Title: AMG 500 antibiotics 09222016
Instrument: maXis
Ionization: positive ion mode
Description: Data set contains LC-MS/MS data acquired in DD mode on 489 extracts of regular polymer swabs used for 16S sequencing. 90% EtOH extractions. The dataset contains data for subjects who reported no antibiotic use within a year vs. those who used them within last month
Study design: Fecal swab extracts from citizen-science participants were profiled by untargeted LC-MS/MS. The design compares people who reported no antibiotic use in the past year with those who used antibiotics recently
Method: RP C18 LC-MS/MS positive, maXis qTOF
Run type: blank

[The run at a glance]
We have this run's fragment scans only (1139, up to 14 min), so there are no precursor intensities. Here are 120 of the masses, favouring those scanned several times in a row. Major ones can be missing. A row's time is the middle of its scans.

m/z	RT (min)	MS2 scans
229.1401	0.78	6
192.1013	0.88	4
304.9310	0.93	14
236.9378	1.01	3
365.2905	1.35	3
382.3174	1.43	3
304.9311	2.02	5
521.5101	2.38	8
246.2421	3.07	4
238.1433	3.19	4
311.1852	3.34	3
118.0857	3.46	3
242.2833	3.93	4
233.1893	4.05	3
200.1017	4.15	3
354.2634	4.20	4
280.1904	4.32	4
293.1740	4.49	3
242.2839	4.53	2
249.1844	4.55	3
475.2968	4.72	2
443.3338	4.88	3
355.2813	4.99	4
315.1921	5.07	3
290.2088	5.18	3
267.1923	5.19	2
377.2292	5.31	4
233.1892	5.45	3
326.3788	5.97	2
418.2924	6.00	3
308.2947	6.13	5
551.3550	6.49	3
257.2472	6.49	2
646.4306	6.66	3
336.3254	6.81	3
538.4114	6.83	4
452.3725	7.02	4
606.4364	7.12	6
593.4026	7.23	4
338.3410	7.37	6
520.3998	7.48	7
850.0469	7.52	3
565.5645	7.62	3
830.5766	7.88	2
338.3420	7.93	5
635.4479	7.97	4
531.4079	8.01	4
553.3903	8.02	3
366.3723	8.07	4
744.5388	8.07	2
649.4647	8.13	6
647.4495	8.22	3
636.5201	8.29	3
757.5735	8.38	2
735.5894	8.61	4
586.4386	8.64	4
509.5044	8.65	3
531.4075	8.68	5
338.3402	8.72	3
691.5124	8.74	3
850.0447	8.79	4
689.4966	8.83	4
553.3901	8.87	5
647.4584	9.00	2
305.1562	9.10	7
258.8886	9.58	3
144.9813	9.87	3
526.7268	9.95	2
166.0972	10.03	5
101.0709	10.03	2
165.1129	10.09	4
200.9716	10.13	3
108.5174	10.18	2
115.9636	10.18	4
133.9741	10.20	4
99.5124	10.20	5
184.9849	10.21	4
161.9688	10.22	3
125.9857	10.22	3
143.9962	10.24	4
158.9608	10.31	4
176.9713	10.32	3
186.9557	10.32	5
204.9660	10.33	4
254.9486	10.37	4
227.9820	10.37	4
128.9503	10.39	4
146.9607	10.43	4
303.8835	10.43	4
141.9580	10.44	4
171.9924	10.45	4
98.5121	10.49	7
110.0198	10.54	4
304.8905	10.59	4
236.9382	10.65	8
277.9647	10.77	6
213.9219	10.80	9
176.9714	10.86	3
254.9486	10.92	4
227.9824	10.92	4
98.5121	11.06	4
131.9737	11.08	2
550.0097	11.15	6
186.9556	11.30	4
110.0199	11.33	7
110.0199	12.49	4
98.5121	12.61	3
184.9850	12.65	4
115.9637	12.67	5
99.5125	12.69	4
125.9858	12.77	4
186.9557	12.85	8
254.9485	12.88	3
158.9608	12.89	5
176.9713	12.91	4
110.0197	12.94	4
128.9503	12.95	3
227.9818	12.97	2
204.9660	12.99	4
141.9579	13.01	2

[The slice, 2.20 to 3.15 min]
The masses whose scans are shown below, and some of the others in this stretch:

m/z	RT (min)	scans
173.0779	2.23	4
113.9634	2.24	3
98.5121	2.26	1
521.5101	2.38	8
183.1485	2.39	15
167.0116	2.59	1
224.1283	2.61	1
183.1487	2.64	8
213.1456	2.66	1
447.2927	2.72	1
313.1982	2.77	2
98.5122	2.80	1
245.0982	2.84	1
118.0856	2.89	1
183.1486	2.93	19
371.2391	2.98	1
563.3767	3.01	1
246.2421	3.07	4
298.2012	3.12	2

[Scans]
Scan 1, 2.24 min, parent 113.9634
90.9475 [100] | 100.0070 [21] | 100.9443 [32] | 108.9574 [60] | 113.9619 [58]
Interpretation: Reads as iron adduct ion (FeC2H4NO+). This scan alone may not settle the call. Confidence 0.94.

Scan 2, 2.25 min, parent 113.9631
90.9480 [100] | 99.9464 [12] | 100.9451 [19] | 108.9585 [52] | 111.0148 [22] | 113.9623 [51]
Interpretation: Reads as iron adduct ion (FeC2H4NO+). This scan alone may not settle the call. Confidence 0.94.

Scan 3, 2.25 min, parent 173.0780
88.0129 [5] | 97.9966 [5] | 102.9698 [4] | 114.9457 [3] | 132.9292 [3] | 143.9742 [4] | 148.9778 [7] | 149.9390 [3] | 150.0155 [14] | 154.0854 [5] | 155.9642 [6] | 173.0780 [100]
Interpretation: Tentative composition C6H14NaO4+. Another ion of the same compound would help confirm this.

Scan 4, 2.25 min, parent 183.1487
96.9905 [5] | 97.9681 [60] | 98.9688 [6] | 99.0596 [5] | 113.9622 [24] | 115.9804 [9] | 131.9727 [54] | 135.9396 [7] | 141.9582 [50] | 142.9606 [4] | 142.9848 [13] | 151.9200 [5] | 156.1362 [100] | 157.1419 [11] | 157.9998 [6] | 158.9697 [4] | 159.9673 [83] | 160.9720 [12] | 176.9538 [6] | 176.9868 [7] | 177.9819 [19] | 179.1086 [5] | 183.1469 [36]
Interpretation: Tentative composition C10H19N2O+. This scan alone may not settle the call. Much of the strong signal is not assigned to this ion.

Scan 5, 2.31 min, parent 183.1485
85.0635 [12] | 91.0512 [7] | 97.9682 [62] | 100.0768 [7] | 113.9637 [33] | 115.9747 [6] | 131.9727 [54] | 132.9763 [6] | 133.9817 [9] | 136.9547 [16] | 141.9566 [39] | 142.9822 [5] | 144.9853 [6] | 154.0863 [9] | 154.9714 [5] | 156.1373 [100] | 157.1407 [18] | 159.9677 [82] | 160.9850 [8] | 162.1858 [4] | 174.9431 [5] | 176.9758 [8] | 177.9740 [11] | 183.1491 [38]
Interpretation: Ion C10H19N2O+, likely [M+H]+ of C10H18N2O; structure open. Much of the strong signal is not assigned to this ion.

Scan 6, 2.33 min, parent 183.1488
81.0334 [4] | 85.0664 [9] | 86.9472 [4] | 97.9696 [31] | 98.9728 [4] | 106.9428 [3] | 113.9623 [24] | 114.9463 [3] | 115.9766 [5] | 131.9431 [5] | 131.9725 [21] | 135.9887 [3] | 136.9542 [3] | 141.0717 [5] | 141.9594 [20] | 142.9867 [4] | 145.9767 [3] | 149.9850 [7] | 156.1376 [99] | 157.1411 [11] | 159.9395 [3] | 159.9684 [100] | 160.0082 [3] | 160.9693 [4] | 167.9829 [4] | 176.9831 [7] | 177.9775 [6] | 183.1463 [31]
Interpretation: Ion C10H19N2O+, likely [M+H]+ of C10H18N2O; structure open. Much of the strong signal is not assigned to this ion.

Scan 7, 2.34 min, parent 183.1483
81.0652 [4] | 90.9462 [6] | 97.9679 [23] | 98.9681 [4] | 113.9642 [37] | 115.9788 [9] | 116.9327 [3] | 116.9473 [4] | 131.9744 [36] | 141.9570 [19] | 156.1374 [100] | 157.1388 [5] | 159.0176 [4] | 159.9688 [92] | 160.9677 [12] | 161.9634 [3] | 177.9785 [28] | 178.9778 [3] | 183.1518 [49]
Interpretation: Ion C10H19N2O+, likely [M+H]+ of C10H18N2O; structure open. Much of the strong signal is not assigned to this ion.

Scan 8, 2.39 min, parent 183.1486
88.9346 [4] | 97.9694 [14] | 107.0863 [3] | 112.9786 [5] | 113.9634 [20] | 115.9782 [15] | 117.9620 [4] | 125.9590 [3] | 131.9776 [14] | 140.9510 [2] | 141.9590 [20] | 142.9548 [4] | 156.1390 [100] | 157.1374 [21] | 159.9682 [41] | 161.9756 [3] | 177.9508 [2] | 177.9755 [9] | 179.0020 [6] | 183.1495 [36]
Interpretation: Ion formula C10H19N2O+; adduct and structure open. This scan alone may not settle the call. Much of the strong signal is not assigned to this ion.

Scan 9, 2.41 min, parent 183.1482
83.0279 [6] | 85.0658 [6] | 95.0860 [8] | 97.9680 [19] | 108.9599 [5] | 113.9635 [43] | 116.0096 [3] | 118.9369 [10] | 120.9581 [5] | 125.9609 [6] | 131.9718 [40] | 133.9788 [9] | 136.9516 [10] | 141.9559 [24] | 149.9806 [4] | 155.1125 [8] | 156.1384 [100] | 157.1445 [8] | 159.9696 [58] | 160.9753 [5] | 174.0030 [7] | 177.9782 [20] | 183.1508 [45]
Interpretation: Ion C10H19N2O+, likely [M+H]+ of C10H18N2O; structure open. Much of the strong signal is not assigned to this ion.

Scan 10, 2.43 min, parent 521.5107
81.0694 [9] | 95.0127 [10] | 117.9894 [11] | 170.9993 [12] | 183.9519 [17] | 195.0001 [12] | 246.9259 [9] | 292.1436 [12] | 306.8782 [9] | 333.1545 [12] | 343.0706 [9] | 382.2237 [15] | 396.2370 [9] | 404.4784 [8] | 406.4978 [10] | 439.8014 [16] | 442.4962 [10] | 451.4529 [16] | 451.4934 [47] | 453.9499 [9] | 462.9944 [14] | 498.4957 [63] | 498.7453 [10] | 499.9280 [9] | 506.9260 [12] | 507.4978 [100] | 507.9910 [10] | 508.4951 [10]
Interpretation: Formula: undetermined. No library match.

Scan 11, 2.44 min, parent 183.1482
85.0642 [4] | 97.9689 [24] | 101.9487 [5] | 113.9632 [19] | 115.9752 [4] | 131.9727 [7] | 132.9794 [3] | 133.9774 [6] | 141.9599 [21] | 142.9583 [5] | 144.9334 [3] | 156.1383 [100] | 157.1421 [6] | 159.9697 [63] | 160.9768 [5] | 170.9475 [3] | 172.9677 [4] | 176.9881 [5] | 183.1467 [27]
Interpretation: Ion C10H19N2O+, likely [M+H]+ of C10H18N2O; structure open.

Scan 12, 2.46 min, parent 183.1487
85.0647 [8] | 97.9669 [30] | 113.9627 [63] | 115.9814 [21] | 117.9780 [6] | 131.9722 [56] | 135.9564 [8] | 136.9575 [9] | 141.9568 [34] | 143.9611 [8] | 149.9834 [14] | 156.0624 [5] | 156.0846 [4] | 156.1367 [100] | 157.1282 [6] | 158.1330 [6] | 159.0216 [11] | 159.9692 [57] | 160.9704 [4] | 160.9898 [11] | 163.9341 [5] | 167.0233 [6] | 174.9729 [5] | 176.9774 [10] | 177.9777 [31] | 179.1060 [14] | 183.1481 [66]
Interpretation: Ion formula C10H19N2O+; adduct and structure open. This scan alone may not settle the call. Much of the strong signal is not assigned to this ion.

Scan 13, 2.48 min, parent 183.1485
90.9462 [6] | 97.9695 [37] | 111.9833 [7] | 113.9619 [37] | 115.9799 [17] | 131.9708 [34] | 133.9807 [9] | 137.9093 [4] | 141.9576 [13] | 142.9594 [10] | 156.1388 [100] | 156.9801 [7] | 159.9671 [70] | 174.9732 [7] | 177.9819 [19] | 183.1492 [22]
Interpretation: Ion C10H19N2O+, likely [M+H]+ of C10H18N2O; structure open. Much of the strong signal is not assigned to this ion.

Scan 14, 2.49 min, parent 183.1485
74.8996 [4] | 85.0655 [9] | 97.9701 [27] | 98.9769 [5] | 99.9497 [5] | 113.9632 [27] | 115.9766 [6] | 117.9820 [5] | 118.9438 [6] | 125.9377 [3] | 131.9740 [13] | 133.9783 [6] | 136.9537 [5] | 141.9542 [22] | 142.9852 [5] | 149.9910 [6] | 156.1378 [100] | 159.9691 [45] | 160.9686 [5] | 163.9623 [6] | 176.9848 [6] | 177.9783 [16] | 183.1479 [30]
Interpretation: Ion C10H19N2O+, likely [M+H]+ of C10H18N2O; structure open. Much of the strong signal is not assigned to this ion.

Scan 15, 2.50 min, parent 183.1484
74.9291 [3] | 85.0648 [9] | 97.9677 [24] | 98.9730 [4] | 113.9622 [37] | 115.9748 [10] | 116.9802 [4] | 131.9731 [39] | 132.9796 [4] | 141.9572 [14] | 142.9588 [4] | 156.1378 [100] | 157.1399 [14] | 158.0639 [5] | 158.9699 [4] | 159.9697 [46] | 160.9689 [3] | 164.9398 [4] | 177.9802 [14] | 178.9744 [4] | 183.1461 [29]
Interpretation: Ion C10H19N2O+, likely [M+H]+ of C10H18N2O; structure open. Much of the strong signal is not assigned to this ion.

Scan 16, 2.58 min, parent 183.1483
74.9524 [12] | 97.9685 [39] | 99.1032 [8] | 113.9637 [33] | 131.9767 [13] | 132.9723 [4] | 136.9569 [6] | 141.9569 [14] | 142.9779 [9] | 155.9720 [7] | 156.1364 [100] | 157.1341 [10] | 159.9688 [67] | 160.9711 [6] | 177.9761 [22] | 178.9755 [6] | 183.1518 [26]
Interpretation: Ion formula C10H19N2O+; adduct and structure open. This scan alone may not settle the call. Much of the strong signal is not assigned to this ion.

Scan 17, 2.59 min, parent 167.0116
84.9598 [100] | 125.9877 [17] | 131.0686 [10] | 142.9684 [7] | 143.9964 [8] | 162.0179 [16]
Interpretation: Reads as inorganic or metal-containing ion. Confidence 0.80.

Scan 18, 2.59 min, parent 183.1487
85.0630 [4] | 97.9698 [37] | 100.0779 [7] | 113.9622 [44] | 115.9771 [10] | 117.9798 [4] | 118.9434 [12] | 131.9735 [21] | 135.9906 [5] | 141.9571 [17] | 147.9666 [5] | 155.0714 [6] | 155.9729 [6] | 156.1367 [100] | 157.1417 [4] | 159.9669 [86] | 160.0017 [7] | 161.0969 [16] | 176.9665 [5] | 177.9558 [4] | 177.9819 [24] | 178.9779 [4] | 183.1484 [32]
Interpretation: Ion formula C10H19N2O+; adduct and structure open. This scan alone may not settle the call. Much of the strong signal is not assigned to this ion.

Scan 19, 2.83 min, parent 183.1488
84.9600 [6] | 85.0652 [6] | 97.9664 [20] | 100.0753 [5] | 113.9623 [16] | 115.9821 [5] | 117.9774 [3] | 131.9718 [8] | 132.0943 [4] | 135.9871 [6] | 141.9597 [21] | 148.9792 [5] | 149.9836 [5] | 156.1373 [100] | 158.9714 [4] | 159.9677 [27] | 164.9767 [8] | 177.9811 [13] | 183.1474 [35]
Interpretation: Ion C10H19N2O+, likely [M+H]+ of C10H18N2O; structure open. Confidence 0.90.
Peak formulas, by exact mass: 85.0652 = C5H9O+ (C5H10N2 lost) | 100.0753 = C5H10NO+ (C5H9N lost) | 156.1373 = C9H18NO+ (HCN lost) | 183.1474 = C10H19N2O+ (precursor)

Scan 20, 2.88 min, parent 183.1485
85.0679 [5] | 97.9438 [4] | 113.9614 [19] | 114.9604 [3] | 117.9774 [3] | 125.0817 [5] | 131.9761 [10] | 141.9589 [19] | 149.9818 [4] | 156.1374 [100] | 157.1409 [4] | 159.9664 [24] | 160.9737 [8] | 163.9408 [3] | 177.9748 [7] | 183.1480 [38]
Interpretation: Ion C10H19N2O+, likely [M+H]+ of C10H18N2O; structure open. Confidence 0.90.
Peak formulas, by exact mass: 156.1374 = C9H18NO+ (HCN lost) | 183.1480 = C10H19N2O+ (precursor)

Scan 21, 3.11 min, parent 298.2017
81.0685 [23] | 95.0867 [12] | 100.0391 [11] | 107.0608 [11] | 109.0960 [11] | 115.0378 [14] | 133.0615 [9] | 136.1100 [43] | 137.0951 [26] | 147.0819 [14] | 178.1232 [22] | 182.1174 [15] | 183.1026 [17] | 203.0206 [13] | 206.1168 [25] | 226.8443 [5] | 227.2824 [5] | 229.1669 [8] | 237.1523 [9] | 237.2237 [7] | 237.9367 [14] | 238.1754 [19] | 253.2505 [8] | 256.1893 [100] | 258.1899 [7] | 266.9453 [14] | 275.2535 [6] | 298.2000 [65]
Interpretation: Ion C16H28NO4+, likely [M+H]+ of C16H27NO4; structure open. Confidence 0.79.
Peak formulas, by exact mass: 100.0391 = C4H6NO2+ (C12H22O2 lost) | 115.0378 = C5H7O3+ (C11H21NO lost) | 137.0951 = C9H13O+ (C7H15NO3 lost) | 178.1232 = C11H16NO+ (C5H12O3 lost) | 182.1174 = C10H16NO2+ (C6H12O2 lost) | 183.1026 = C10H15O3+ (C6H13NO lost) | 256.1893 = C14H26NO3+ (C2H2O lost) | 298.2000 = C16H28NO4+ (precursor)

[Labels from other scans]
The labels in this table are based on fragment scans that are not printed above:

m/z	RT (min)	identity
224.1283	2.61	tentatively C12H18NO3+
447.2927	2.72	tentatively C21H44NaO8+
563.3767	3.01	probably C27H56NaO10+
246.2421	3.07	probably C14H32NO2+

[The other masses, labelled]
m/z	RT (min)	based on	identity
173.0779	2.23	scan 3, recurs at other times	tentatively C6H14NaO4+ (perhaps background, or a peak's tail)
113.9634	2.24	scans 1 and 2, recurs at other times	probably an iron adduct ion (perhaps background, or a peak's tail)
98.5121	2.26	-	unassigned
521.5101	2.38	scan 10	unassigned
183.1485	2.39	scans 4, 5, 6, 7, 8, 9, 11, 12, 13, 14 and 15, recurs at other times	probably C10H18N2O [M+H]+ (the spectrum may be mixed) (perhaps background, or a peak's tail)
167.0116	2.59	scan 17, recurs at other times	probably an inorganic or metal-containing ion (perhaps background, or a peak's tail)
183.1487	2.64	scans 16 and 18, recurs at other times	probably C10H19N2O+ (the spectrum may be mixed) (perhaps background, or a peak's tail)
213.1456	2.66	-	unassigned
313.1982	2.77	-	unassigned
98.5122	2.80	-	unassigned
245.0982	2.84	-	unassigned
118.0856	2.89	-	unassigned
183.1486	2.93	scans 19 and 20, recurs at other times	probably C10H18N2O [M+H]+ (perhaps background, or a peak's tail)
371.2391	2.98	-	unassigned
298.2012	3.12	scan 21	probably C16H27NO4 [M+H]+